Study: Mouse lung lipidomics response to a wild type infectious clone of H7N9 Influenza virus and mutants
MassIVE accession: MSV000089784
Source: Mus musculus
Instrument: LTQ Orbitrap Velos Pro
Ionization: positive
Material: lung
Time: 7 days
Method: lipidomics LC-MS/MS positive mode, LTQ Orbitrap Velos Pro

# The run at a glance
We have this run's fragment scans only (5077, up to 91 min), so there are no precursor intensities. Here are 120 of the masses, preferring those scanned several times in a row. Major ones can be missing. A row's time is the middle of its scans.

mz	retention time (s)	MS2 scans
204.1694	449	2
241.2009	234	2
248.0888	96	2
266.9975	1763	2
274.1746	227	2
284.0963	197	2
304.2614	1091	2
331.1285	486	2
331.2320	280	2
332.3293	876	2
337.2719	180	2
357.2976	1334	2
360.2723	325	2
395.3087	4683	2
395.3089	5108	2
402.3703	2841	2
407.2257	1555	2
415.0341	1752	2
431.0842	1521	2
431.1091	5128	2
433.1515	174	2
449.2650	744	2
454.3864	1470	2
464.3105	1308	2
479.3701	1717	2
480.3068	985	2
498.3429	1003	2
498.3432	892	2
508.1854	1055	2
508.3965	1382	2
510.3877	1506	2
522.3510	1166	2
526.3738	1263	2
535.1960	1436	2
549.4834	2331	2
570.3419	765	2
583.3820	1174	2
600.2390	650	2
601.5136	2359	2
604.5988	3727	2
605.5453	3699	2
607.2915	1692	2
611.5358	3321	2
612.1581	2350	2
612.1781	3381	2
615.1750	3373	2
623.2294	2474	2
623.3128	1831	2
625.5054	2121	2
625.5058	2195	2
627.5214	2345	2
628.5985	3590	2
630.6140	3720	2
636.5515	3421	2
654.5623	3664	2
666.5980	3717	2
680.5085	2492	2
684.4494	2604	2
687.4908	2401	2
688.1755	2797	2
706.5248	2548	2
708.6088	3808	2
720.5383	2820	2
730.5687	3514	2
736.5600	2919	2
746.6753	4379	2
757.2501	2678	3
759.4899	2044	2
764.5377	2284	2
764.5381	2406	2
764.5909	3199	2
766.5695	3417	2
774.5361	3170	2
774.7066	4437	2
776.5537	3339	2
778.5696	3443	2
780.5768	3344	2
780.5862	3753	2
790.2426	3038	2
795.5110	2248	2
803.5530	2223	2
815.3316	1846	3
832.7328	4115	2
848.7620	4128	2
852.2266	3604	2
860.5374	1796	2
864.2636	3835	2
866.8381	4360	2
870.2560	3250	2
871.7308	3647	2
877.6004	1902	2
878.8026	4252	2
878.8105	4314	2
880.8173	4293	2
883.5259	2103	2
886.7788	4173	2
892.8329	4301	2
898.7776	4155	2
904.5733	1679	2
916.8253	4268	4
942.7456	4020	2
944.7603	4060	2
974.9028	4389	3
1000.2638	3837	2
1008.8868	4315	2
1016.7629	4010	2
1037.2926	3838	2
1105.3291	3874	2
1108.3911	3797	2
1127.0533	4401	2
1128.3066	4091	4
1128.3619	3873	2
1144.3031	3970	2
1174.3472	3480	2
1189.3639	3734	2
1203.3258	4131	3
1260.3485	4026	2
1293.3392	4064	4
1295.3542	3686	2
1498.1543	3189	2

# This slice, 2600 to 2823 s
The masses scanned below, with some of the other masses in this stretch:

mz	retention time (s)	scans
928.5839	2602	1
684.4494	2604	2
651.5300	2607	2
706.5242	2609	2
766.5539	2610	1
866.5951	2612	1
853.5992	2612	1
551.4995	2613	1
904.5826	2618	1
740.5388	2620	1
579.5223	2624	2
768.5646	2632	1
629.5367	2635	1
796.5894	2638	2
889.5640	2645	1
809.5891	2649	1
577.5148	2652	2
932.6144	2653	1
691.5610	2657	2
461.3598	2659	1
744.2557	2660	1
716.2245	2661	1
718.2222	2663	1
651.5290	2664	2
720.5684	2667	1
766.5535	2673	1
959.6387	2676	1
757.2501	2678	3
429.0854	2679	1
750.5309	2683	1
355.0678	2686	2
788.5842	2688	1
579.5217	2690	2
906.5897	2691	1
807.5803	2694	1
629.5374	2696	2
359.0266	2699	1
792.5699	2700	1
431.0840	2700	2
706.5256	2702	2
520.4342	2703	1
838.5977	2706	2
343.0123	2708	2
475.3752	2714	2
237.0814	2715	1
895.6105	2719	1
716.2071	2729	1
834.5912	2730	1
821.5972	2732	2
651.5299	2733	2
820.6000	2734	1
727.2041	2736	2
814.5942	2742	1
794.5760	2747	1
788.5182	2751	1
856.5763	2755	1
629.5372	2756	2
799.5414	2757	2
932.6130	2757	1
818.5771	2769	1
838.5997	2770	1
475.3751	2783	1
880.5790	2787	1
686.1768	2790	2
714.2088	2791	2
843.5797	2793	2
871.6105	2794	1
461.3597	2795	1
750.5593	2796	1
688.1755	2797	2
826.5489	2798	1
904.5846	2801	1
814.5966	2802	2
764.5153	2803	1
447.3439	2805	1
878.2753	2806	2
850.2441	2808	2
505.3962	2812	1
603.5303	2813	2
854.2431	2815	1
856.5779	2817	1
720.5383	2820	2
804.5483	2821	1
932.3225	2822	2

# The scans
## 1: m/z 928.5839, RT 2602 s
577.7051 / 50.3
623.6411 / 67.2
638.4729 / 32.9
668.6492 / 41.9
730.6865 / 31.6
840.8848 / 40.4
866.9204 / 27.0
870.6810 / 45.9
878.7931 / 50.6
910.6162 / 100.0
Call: Best ion formula, uncertain: C49H87NO13P+.

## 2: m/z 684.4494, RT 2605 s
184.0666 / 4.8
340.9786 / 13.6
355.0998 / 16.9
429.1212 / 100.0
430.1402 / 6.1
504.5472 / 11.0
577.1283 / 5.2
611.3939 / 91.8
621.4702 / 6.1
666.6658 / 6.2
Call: Reads as siloxane background ion. A better scan would help confirm this.

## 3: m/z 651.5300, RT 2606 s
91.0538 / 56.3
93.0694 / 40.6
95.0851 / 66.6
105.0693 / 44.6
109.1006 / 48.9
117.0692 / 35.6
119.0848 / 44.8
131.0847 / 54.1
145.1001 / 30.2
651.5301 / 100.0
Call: C43H71O4+; most likely C43H72O5 as [M+H-H2O]+. No structure assigned. Class: Glycerolipids.
Annotated peaks: 91.0538 = C7H7+; 93.0694 = C7H9+; 95.0851 = C7H11+; 105.0693 = C8H9+; 109.1006 = C8H13+; 117.0692 = C9H9+; 119.0848 = C9H11+; 131.0847 = C10H11+; 145.1001 = C11H13+; 651.5301 = C43H71O4+ precursor

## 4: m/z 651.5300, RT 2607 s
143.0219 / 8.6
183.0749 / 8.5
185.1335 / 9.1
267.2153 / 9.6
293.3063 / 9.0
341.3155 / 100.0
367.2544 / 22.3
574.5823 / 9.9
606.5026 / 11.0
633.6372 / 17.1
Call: Composition C43H71O4+; not identified further. A better scan would help confirm this. Much of the strong signal is not assigned to this ion.

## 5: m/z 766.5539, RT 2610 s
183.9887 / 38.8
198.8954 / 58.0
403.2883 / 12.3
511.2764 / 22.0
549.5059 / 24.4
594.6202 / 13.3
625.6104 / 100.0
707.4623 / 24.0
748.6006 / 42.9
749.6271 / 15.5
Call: Best ion formula, uncertain: C40H81NO10P+. A better scan would help confirm this. Much of the strong signal is not assigned to this ion.

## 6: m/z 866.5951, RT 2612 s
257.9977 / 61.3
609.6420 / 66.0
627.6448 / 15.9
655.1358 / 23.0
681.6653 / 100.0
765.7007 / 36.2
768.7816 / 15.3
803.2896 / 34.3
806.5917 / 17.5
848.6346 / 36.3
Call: Best ion formula, uncertain: C47H85N3O9P+. This ion alone may not settle the call.

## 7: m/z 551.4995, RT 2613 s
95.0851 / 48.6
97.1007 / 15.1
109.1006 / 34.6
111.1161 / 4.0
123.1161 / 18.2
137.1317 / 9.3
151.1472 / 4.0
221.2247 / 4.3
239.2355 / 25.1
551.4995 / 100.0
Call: Composition C35H67O4+; not identified further. Class: Glycerolipids.
Annotated peaks: 95.0851 = C7H11+; 97.1007 = C7H13+; 109.1006 = C8H13+; 111.1161 = C8H15+; 123.1161 = C9H15+; 137.1317 = C10H17+; 151.1472 = C11H19+; 221.2247 = C16H29+; 239.2355 = C16H31O+; 551.4995 = C35H67O4+ precursor

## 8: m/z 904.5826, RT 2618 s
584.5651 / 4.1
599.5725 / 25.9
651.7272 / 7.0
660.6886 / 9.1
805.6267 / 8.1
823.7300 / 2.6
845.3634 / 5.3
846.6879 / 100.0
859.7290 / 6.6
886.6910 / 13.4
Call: Best ion formula, uncertain: C47H87NO13P+. A better scan would help confirm this. Much of the strong signal is not assigned to this ion.

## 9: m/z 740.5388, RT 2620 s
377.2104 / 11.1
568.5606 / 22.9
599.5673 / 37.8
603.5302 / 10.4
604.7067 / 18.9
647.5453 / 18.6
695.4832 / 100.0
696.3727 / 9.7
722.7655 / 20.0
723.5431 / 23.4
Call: Best ion formula, uncertain: C38H79NO10P+.

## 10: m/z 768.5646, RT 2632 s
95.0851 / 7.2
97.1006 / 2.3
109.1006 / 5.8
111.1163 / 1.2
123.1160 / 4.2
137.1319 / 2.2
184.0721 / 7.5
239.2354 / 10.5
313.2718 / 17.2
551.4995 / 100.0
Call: By mass alone: 109.1006 C8H13+, 95.0851 C7H11+. No confident formula. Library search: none.

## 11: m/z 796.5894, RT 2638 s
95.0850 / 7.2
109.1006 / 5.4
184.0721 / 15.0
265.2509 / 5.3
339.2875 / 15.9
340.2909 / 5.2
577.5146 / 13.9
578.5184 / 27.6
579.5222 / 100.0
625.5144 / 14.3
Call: By mass alone: 109.1006 C8H13+, 95.0850 C7H11+. No confident formula. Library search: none.

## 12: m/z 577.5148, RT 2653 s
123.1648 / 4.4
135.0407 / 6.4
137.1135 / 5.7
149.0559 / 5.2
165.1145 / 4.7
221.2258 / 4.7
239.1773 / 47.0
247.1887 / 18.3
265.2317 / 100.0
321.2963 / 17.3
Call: Composition C37H69O4+; not identified further. A better scan would help confirm this.

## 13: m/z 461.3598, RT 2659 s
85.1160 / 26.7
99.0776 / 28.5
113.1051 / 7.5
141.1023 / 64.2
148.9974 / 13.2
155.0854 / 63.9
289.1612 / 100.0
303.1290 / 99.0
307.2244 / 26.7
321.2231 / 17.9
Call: Composition C29H49O4+; not identified further. A better scan would help confirm this. Much of the strong signal is not assigned to this ion.

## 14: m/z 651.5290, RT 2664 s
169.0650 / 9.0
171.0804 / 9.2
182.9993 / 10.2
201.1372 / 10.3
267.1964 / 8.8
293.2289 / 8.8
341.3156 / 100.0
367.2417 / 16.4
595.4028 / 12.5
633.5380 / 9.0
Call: Composition C43H71O4+; not identified further. A better scan would help confirm this. Much of the strong signal is not assigned to this ion.

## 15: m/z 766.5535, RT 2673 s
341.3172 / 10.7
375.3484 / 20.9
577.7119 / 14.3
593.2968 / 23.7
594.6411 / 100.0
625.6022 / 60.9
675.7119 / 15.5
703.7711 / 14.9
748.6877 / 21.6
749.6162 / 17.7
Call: Best ion formula, uncertain: C40H81NO10P+. Much of the strong signal is not assigned to this ion.

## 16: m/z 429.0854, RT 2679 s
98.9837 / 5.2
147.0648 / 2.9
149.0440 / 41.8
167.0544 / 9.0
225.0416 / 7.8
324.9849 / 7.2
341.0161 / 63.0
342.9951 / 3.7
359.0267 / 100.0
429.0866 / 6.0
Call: Reads as siloxane background ion.

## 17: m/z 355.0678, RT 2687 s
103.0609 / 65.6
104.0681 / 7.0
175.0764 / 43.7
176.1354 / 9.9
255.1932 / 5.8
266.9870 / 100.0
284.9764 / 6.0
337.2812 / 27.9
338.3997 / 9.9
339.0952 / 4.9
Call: Reads as siloxane background ion. A better scan would help confirm this.

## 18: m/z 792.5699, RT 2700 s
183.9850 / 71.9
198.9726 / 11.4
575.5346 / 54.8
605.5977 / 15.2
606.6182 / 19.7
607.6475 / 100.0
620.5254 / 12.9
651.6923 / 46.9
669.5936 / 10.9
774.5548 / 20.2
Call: Best ion formula, uncertain: C42H83NO10P+.

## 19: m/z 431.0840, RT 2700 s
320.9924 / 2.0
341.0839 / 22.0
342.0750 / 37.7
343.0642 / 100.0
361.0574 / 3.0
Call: Tentative formulas, best first: C15H19N4O9S+, score 0.60. Top candidate: [M+H]+ of C15H18N4O9S. Under C15H19N4O9S+: assigned ions: 343.0642 C15H11N4O6+, 342.0750 C13H16N3O6S+. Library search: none.

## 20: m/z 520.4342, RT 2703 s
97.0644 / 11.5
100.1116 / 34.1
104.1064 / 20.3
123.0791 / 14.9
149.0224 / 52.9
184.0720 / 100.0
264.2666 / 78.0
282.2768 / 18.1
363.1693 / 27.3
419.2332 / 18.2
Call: By mass alone: 104.1064 C5H14NO+, 100.1116 C6H14N+, 97.0644 C6H9O+. Often a marker: 104.1064 (choline); isomers are possible. Tentative formulas, best first: C29H62NO4S+, score 0.15. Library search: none.

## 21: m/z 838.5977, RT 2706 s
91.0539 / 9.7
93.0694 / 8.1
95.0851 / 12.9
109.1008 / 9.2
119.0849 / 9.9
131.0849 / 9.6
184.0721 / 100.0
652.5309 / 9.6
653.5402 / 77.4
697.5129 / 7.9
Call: By mass alone: 131.0849 C10H11+, 119.0849 C9H11+, 109.1008 C8H13+, 95.0851 C7H11+, 93.0694 C7H9+, 91.0539 C7H7+. No confident formula. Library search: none.

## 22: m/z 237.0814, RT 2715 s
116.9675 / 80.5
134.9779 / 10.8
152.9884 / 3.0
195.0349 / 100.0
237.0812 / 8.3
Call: Reads as inorganic or metal-containing ion.

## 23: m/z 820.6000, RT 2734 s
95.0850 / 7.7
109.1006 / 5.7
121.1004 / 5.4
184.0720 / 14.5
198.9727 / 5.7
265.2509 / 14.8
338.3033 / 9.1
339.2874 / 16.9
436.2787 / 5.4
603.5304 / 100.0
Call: Best ion formula, uncertain: C44H87NO10P+.
Annotated peaks: 95.0850 = C7H11+; 109.1006 = C8H13+; 121.1004 = C9H13+; 184.0720 = C5H15NO4P+; 265.2509 = C18H33O+; 338.3033 = C21H40NO2+; 339.2874 = C21H39O3+; 436.2787 = C21H43NO6P+; 603.5304 = C39H71O4+

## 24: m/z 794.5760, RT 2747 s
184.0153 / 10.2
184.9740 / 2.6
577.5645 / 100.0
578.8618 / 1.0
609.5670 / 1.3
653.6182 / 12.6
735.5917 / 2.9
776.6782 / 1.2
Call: Best ion formula, uncertain: C42H83NO10P+. The selected precursor is its M+2 isotope peak.

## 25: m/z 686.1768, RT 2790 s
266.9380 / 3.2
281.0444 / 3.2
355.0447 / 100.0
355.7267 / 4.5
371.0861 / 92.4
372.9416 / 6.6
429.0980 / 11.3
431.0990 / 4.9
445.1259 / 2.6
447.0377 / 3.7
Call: Reads as siloxane background ion. A better scan would help confirm this.

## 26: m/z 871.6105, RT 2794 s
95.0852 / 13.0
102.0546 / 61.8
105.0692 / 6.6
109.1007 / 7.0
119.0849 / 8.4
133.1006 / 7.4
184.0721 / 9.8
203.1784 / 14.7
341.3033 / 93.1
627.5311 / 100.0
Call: By mass alone: 133.1006 C10H13+, 119.0849 C9H11+, 109.1007 C8H13+, 105.0692 C8H9+, 102.0546 C4H8NO2+, 95.0852 C7H11+. No confident formula. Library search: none.

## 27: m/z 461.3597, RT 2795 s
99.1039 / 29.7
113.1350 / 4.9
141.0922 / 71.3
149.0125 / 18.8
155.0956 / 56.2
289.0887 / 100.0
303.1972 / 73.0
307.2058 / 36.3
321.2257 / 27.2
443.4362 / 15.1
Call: Best ion formula, uncertain: C29H49O4+. This ion alone may not settle the call. Much of the strong signal is not assigned to this ion.

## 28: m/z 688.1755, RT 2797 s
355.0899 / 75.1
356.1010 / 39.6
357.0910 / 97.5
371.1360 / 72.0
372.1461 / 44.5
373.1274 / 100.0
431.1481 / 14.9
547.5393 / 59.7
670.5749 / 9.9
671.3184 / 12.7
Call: Reads as siloxane background ion. A better scan would help confirm this.

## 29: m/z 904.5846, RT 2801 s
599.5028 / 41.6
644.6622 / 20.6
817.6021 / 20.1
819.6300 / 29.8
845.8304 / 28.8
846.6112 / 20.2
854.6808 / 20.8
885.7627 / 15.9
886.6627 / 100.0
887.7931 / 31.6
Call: Best ion formula, uncertain: C47H87NO13P+. Much of the strong signal is not assigned to this ion.

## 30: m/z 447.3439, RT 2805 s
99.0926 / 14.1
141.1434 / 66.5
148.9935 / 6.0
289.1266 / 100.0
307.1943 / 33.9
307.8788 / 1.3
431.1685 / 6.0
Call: Best ion formula, uncertain: C28H47O4+. Much of the strong signal is not assigned to this ion.

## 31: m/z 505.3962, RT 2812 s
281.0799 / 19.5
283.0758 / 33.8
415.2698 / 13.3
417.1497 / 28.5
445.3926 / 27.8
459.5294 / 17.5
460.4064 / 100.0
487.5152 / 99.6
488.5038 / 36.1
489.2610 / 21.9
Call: Reads as siloxane background ion. A better scan would help confirm this.

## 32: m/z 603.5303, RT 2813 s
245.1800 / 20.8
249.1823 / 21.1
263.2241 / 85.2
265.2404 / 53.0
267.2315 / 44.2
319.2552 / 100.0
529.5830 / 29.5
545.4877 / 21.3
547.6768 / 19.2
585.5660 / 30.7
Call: Best ion formula, uncertain: C39H71O4+.

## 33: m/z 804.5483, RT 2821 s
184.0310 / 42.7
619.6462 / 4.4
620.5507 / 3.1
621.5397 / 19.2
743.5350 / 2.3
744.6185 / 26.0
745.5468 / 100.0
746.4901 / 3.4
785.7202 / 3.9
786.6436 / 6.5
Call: A weak lead: PC 38:7, C46H78NO8P, [M+H]+. A better scan would help confirm this.
Annotated peaks: 621.5397 = C39H73O5+; 745.5468 = C45H78O6P+ loss of CHNO2

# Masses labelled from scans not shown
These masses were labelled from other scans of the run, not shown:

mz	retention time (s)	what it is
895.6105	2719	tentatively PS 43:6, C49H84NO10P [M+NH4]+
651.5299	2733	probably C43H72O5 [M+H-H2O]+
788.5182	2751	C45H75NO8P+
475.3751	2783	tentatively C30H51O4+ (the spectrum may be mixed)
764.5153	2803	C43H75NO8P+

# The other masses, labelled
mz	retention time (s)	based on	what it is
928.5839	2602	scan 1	tentatively C49H87NO13P+
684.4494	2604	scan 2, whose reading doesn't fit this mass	unknown
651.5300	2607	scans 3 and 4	probably C43H72O5 [M+H-H2O]+
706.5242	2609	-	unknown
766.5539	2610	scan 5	tentatively C40H81NO10P+ (the spectrum may be mixed)
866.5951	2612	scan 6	tentatively C47H85N3O9P+
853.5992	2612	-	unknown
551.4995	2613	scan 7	C35H67O4+
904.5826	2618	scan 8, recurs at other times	tentatively C47H87NO13P+ (the spectrum may be mixed) (perhaps background, or a peak's tail)
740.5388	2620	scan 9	tentatively C38H79NO10P+
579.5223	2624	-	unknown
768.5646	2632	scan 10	unknown
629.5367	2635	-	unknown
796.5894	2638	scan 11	unknown
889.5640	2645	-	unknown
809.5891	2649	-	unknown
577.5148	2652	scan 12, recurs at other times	probably C37H69O4+ (perhaps background, or a peak's tail)
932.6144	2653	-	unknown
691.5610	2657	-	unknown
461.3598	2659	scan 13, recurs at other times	probably C29H49O4+ (the spectrum may be mixed) (perhaps background, or a peak's tail)
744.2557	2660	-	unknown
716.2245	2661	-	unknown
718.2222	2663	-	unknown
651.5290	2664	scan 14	probably C43H71O4+ (the spectrum may be mixed)
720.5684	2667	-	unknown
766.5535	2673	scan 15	tentatively C40H81NO10P+ (the spectrum may be mixed)
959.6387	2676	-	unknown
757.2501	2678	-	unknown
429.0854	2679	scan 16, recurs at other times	probably a siloxane background ion (perhaps background, or a peak's tail)
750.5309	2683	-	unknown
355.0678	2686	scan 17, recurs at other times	probably a siloxane background ion (perhaps background, or a peak's tail)
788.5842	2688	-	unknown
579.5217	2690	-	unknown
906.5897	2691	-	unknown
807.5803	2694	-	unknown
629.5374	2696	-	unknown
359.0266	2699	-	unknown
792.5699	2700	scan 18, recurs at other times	tentatively C42H83NO10P+ (perhaps background, or a peak's tail)
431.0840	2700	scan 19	unknown
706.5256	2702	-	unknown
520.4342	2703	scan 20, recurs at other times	unknown (perhaps background, or a peak's tail)
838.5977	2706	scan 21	unknown
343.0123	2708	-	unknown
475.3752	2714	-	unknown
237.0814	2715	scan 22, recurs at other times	probably an inorganic or metal-containing ion (perhaps background, or a peak's tail)
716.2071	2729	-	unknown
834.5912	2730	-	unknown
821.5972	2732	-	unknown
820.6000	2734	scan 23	tentatively C44H87NO10P+
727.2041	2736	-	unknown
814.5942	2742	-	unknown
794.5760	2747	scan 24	perhaps an isotope peak of C42H83NO10P+
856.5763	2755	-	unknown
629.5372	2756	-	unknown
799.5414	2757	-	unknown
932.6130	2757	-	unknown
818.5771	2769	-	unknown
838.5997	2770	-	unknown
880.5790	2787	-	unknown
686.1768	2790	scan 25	probably a siloxane background ion
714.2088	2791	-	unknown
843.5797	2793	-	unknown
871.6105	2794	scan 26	unknown
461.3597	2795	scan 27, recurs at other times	tentatively C29H49O4+ (the spectrum may be mixed) (perhaps background, or a peak's tail)
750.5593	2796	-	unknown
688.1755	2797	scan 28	probably a siloxane background ion
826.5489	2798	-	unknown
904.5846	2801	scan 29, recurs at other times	tentatively C47H87NO13P+ (the spectrum may be mixed) (perhaps background, or a peak's tail)
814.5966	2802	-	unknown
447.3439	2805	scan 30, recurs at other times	tentatively C28H47O4+ (the spectrum may be mixed) (perhaps background, or a peak's tail)
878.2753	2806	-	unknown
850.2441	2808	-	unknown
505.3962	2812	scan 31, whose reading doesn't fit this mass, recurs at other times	unknown (perhaps background, or a peak's tail)
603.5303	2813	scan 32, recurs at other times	tentatively C39H71O4+ (perhaps background, or a peak's tail)
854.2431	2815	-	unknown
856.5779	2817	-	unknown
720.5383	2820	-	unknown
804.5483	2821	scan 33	tentatively PC 38:7, C46H78NO8P [M+H]+
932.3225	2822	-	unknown